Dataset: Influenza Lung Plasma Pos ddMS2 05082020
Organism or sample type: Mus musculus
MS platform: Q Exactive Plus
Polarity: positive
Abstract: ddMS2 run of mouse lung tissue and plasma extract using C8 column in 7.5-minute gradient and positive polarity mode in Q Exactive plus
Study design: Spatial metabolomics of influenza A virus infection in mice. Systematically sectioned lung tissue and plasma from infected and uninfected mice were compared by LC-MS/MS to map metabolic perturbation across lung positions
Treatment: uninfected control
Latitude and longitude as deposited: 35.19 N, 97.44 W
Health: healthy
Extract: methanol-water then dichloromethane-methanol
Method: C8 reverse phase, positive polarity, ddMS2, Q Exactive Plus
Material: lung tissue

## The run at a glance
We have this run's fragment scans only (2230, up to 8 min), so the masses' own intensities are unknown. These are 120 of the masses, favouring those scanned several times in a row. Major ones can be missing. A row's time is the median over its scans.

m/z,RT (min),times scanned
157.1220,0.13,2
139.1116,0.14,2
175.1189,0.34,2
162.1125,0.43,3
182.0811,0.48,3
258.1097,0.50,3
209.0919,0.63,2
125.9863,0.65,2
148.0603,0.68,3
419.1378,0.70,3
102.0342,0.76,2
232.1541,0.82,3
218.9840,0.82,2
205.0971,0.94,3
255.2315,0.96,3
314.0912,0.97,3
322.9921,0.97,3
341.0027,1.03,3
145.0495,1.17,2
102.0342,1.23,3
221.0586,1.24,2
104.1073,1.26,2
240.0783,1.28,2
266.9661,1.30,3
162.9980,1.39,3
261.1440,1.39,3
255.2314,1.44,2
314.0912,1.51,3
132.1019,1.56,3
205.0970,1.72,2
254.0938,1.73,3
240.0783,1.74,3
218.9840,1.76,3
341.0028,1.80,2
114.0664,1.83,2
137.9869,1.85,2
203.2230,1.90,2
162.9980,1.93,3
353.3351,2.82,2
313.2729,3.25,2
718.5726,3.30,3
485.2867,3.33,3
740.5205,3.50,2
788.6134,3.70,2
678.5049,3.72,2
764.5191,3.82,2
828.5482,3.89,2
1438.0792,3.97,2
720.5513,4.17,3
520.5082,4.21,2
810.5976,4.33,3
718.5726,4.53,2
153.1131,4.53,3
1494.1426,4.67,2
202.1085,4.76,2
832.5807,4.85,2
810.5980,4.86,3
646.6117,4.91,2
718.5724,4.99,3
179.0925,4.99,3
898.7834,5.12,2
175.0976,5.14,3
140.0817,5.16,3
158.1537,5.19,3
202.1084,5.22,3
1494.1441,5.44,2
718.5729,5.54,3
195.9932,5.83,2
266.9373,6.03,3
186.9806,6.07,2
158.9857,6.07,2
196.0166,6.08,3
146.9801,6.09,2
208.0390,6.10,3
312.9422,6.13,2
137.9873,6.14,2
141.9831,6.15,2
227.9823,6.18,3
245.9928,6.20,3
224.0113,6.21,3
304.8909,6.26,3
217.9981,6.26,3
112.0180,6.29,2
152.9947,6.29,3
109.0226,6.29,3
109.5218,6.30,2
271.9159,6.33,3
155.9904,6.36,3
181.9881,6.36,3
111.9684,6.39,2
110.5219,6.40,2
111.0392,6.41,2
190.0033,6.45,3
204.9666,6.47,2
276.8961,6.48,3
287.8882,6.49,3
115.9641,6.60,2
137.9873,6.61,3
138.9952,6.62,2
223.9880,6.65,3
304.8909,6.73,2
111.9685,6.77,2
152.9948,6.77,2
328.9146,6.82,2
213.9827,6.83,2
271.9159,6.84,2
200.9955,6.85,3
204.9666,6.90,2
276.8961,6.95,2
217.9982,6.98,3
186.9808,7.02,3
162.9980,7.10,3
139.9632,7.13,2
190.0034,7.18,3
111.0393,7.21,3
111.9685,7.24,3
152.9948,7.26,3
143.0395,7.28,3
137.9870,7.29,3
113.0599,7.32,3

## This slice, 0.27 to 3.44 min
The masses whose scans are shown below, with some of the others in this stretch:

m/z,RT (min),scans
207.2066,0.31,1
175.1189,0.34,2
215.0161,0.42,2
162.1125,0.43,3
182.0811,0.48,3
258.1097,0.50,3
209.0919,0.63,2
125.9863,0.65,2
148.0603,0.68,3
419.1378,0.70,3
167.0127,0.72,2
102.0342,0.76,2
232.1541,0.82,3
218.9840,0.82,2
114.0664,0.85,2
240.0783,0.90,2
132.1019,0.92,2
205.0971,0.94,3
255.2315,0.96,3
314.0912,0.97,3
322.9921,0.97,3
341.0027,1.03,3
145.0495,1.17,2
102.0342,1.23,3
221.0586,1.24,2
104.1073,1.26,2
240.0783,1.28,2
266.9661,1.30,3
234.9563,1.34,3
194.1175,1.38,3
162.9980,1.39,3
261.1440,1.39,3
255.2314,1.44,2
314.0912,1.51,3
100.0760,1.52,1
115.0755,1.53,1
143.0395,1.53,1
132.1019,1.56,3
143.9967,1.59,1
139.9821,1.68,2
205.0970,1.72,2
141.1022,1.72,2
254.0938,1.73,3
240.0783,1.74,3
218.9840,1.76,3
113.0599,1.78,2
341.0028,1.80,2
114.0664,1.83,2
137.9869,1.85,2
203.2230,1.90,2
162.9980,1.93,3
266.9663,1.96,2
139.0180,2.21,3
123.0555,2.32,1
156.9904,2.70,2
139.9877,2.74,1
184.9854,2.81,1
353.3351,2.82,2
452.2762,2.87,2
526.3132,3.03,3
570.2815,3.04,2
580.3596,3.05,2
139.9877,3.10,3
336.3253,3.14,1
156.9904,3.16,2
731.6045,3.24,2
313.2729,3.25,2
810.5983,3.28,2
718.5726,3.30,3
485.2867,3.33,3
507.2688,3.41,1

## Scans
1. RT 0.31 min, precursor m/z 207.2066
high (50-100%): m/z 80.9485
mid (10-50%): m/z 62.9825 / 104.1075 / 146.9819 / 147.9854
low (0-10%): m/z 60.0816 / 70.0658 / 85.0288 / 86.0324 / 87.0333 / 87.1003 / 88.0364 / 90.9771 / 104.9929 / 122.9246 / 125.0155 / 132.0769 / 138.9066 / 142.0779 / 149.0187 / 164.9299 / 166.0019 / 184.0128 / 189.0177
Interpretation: Ion formula probably C10H27N2O2+. This spectrum alone may not be enough to confirm it. Much of the strong signal is not assigned to this ion.

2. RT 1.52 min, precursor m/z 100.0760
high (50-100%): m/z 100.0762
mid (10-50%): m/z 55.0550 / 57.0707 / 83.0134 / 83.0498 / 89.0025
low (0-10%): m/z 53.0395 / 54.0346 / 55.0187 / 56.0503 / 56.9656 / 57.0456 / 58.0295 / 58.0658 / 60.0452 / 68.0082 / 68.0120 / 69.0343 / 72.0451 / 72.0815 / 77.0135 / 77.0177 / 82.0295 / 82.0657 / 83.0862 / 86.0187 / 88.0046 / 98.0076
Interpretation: Neutral losses: NH3 to 83.0498, HNCO to 57.0707, CH3NO to 55.0550, C2H7N to 55.0187. Assigned product ions: 83.0498 C5H7O+, 57.0707 C4H9+, 55.0550 C4H7+. Ion formula C5H10NO+; adduct and structure open.

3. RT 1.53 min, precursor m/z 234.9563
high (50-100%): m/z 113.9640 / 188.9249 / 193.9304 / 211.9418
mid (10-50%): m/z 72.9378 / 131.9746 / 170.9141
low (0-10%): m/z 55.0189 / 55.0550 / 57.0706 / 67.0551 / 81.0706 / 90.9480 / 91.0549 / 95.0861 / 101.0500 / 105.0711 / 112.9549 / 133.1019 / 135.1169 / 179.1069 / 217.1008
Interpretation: Likely inorganic or metal-containing ion.

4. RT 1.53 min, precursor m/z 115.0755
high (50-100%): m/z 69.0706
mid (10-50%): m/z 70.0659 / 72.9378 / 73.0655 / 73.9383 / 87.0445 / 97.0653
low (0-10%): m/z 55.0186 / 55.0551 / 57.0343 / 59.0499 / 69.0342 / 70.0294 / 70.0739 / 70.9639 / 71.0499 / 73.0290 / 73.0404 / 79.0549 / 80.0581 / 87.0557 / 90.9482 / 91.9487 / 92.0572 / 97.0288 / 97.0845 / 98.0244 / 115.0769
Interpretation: Neutral losses: H2O to 97.0653, C2H4 to 87.0445, C2H2O to 73.0655, CH2O2 to 69.0706. Small ions: 97.0653 C6H9O+, 87.0445 C4H7O2+, 73.0655 C4H9O+, 70.0659 C4H8N+, 69.0706 C5H9+. No formula scored well. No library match.

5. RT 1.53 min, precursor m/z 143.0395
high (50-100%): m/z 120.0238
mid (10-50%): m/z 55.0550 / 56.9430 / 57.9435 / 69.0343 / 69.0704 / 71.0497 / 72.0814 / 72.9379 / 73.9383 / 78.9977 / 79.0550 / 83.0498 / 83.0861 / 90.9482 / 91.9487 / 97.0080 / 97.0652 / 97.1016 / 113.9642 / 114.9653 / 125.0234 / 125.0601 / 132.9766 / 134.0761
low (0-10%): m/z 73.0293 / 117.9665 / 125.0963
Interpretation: Small ions: 97.0652 C6H9O+, 79.0550 C6H7+, 71.0497 C4H7O+, 69.0343 C4H5O+, 55.0550 C4H7+. No formula scored well. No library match.

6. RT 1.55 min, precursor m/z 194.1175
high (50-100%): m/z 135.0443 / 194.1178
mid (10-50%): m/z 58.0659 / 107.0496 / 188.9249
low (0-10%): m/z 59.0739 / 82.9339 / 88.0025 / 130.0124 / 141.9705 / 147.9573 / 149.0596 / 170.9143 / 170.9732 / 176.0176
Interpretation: Neutral losses: C3H9N to 135.0443. Likely formula C11H16NO2 ([M]+, ion C11H16NO2+).
Ranked candidates for C11H16NO2 [M]+:
- (4-carboxyphenyl)methyl-trimethylazanium, C[N+](C)(C)Cc1ccc(C(=O)O)cc1 (0.57)
- (3-carboxyphenyl)methyl-trimethylazanium, C[N+](C)(C)Cc1cccc(C(=O)O)c1 (0.06)
- not listed (0.37)

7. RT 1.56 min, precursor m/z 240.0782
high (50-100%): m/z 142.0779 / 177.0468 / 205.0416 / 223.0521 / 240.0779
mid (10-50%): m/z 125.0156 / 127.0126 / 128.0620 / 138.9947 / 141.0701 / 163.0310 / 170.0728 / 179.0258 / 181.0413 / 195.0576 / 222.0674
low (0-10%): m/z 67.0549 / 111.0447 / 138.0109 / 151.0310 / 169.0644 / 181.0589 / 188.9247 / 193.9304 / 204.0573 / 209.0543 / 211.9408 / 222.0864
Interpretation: Neutral losses: NH3 to 223.0521, H2O + NH3 to 205.0416, CH3NO to 195.0576. Small ions: 141.0701 C11H9+, 111.0447 C6H7O2+, 67.0549 C5H7+. Tentative formulas, best first: C12H15ClNO2+ 0.80. The first would be C12H14ClNO2 as [M+H]+. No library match. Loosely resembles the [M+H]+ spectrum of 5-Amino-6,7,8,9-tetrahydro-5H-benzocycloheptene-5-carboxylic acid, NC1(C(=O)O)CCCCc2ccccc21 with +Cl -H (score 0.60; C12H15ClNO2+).

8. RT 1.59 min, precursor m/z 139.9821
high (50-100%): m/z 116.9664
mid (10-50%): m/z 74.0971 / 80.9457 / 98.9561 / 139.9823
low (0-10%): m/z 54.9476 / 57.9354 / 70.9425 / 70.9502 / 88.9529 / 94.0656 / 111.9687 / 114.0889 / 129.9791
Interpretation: Likely inorganic or metal-containing ion.

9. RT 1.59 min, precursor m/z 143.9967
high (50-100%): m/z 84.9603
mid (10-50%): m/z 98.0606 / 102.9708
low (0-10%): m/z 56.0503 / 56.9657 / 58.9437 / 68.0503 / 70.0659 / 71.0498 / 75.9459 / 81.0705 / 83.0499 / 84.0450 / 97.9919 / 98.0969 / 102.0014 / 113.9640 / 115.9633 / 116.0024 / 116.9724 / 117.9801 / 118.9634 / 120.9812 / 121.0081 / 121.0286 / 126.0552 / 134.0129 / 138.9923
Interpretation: Probably not a sample metabolite as such: calcium adduct ion, CaC4H5N2Na+.

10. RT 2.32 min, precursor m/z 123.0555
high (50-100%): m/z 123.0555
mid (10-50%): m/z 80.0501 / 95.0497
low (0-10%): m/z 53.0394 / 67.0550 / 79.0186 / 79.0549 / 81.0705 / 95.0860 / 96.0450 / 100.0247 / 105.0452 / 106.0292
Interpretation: Neutral losses: HCN to 96.0450, HNCO to 80.0501. Ion formula C6H7N2O+; adduct and structure open.

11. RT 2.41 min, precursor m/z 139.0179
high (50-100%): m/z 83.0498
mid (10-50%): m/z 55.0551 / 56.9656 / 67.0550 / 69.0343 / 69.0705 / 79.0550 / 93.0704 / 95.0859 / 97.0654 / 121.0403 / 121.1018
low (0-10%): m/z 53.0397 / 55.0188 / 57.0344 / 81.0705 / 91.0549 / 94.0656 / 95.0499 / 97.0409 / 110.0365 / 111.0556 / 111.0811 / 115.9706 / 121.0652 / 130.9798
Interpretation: Probably not a sample metabolite as such: calcium adduct ion, CaC4H7N2O+. This scan alone may not settle the call.

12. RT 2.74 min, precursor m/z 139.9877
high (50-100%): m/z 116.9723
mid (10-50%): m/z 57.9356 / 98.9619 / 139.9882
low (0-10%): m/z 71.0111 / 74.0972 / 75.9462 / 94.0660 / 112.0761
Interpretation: Likely inorganic or metal-containing ion.

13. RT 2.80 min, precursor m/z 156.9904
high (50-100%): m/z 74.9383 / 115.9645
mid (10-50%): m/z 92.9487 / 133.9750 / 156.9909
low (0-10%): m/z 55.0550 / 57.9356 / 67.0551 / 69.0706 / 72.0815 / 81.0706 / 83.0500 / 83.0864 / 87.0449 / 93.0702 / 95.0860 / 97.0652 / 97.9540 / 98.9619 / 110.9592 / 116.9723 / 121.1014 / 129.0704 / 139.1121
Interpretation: Likely inorganic or metal-containing ion.

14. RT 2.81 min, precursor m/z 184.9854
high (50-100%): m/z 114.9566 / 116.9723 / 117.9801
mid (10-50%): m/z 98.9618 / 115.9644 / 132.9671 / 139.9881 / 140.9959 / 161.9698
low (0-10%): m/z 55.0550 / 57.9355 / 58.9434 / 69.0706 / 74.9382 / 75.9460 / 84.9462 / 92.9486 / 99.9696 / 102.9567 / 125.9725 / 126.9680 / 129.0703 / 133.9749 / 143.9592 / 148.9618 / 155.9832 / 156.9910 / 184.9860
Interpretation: Likely inorganic or metal-containing ion.

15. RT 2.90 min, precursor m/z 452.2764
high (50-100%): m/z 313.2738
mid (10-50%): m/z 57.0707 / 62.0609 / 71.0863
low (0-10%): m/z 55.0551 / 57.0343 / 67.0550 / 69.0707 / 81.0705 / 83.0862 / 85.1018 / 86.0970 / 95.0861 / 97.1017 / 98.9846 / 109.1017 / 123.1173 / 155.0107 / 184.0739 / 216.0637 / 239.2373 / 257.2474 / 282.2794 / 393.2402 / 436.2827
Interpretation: Likely formula C21H42NO7P ([M+H]+, ion C21H43NO7P+).
Ranked candidates:
- CCCCCCCCCCCCCCCC(=O)OCC(O)COP(=O)(O)OCC=N as [M+H]+ (in silico) (0.09)
- CCCCCCCCCCCCCCCC(=O)OCC(COP(=O)(O)OCCN)OO as [M+H-H2O]+ (0.03)
- not listed (0.88)

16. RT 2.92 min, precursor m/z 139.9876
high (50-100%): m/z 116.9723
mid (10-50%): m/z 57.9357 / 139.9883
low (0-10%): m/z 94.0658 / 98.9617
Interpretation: Likely inorganic or metal-containing ion.

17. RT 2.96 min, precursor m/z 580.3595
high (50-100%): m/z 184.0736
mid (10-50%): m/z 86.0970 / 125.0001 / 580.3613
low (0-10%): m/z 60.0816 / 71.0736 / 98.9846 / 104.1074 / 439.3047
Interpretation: Likely formula C28H54NO9P ([M+H]+, ion C28H55NO9P+).

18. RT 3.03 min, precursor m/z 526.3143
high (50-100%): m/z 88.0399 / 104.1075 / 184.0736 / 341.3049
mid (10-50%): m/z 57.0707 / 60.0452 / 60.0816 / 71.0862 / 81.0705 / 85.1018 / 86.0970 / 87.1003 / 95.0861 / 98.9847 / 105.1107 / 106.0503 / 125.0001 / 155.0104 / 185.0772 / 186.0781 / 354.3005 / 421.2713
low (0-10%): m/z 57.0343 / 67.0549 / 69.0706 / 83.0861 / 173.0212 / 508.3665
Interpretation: A weak lead: LPS 18:0, C24H48NO9P, [M+H]+.

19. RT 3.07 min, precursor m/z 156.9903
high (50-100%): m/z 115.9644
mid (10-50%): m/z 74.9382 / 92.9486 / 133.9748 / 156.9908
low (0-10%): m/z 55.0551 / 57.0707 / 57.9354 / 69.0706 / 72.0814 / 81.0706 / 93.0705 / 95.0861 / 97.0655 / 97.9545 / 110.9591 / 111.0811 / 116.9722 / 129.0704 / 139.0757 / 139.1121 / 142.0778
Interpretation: Likely inorganic or metal-containing ion.

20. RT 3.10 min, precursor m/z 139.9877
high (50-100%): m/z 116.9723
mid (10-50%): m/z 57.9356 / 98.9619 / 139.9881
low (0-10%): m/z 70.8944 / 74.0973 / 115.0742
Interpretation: Likely inorganic or metal-containing ion.

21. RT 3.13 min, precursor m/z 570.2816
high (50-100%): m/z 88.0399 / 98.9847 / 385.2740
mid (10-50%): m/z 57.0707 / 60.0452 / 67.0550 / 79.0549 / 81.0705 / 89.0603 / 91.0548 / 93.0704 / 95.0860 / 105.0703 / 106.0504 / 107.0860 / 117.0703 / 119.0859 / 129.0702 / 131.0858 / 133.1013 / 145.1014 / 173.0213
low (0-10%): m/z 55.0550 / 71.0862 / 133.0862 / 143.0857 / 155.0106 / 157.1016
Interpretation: Likely the lipid LPS 22:6 (C28H44NO9P, [M+H]+).

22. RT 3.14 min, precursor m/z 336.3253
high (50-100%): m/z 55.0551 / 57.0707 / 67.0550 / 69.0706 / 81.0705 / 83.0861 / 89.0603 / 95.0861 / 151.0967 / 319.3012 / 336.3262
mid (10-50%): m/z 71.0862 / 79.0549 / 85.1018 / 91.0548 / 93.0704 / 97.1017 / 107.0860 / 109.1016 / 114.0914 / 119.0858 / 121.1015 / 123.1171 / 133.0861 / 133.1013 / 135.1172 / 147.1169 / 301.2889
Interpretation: Neutral losses: NH3 to 319.3012. Ion formula probably C22H42NO+. Another ion of the same compound would help confirm this.

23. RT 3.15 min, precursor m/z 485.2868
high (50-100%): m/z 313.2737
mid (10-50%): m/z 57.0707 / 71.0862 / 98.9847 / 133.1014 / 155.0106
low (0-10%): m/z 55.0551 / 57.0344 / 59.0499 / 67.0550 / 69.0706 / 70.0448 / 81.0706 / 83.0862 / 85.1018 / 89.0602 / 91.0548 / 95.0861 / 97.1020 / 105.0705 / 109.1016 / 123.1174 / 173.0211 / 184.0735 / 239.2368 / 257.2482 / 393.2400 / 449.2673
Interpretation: Peaks explained: 313.2737 C19H37O3+, 98.9847 H4O4P+, 71.0862 C5H11+, 57.0707 C4H9+. A weak lead: LPG 16:0, C22H45O9P, [M+H]+.

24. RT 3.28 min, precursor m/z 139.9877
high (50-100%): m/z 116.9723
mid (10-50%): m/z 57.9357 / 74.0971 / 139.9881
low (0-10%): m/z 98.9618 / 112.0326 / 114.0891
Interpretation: Likely inorganic or metal-containing ion. This scan alone may not settle the call.

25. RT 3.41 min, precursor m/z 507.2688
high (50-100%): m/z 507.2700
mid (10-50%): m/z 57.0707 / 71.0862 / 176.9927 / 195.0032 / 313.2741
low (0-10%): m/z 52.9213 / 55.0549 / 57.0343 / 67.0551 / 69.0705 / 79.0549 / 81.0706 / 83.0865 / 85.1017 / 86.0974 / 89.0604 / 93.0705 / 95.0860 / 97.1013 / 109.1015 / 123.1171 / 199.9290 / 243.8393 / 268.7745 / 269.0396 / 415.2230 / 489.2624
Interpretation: This mass peaks at the same time as that of scan 23, and the two masses fit one molecule, C22H45O9P, as [M+H]+ there and [M+Na]+ here. Likely the lipid LPG 16:0 (C22H45O9P, [M+Na]+).

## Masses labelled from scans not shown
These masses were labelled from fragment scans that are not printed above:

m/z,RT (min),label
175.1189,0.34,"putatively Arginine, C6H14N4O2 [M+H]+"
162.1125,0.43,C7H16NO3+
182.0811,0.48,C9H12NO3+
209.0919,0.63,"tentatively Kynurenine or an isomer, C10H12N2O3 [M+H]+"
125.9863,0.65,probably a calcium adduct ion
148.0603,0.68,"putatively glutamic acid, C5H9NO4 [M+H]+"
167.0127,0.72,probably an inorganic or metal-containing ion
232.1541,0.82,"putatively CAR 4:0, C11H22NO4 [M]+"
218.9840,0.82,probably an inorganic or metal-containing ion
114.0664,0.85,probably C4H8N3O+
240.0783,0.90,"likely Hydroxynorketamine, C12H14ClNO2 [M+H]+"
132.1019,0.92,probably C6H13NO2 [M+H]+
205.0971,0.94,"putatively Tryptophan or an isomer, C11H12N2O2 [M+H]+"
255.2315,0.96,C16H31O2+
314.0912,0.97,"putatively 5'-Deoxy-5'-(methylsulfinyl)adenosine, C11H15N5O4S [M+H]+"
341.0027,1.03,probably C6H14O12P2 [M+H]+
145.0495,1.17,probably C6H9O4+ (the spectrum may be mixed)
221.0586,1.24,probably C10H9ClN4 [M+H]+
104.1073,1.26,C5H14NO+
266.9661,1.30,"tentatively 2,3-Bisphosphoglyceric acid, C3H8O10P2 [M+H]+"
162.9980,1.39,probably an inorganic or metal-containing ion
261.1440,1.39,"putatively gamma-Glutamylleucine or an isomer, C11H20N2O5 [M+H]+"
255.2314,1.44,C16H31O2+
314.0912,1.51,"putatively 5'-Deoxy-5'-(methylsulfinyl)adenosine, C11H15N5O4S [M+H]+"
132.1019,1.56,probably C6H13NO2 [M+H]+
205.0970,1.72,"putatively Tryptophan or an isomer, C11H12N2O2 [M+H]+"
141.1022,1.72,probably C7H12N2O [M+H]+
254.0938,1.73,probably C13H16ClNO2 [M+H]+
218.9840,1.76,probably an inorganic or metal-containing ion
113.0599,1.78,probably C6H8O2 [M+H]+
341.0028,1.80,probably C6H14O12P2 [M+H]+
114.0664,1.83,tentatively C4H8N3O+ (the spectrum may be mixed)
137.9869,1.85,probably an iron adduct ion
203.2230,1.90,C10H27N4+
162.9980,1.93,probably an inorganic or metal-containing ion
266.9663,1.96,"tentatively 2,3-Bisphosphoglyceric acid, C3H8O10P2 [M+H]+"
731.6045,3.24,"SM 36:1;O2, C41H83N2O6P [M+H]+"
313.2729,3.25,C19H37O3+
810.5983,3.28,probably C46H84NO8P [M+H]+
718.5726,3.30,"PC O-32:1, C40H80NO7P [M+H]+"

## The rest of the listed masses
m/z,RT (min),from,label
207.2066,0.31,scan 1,tentatively C10H27N2O2+ (the spectrum may be mixed)
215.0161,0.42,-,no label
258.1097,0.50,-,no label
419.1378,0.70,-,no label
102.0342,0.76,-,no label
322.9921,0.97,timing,probably [M+H-H2O]+ of the molecule that gives 341.0027 (C6H14O12P2)
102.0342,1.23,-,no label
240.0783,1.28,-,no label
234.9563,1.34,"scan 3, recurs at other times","probably an inorganic or metal-containing ion (perhaps background, or a peak's tail)"
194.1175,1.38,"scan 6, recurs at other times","probably C11H16NO2 [M]+ (perhaps background, or a peak's tail)"
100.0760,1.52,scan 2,C5H10NO+
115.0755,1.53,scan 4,no label
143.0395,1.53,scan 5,no label
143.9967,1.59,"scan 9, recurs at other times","probably a calcium adduct ion (perhaps background, or a peak's tail)"
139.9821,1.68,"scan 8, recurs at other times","probably an inorganic or metal-containing ion (perhaps background, or a peak's tail)"
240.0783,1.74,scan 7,no label
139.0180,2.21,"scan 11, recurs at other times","probably a calcium adduct ion (perhaps background, or a peak's tail)"
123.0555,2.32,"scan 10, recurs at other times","probably C6H7N2O+ (perhaps background, or a peak's tail)"
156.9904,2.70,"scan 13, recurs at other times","probably an inorganic or metal-containing ion (perhaps background, or a peak's tail)"
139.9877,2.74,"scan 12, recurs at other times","probably an inorganic or metal-containing ion (perhaps background, or a peak's tail)"
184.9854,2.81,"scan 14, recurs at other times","probably an inorganic or metal-containing ion (perhaps background, or a peak's tail)"
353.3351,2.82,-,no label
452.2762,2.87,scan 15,probably C21H42NO7P [M+H]+
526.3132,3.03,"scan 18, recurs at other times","tentatively LPS 18:0, C24H48NO9P [M+H]+ (perhaps background, or a peak's tail)"
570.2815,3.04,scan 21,"likely LPS 22:6, C28H44NO9P [M+H]+"
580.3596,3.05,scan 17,probably C28H54NO9P [M+H]+
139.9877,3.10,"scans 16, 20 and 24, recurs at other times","probably an inorganic or metal-containing ion (perhaps background, or a peak's tail)"
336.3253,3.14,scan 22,tentatively C22H42NO+
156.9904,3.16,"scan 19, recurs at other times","probably an inorganic or metal-containing ion (perhaps background, or a peak's tail)"
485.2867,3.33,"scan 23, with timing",probably [M+H]+ of the molecule that gives 507.2688 (likely LPG 16:0)
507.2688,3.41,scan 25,"likely LPG 16:0, C22H45O9P [M+Na]+"

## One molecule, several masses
- At 1.03 min, 2 masses probably come from one molecule, C6H14O12P2: 341.0027 [M+H]+ and 322.9921 [M+H-H2O]+.
- At 3.41 min, 2 masses probably come from one molecule, likely LPG 16:0 (C22H45O9P): 507.2688 [M+Na]+ and 485.2867 [M+H]+.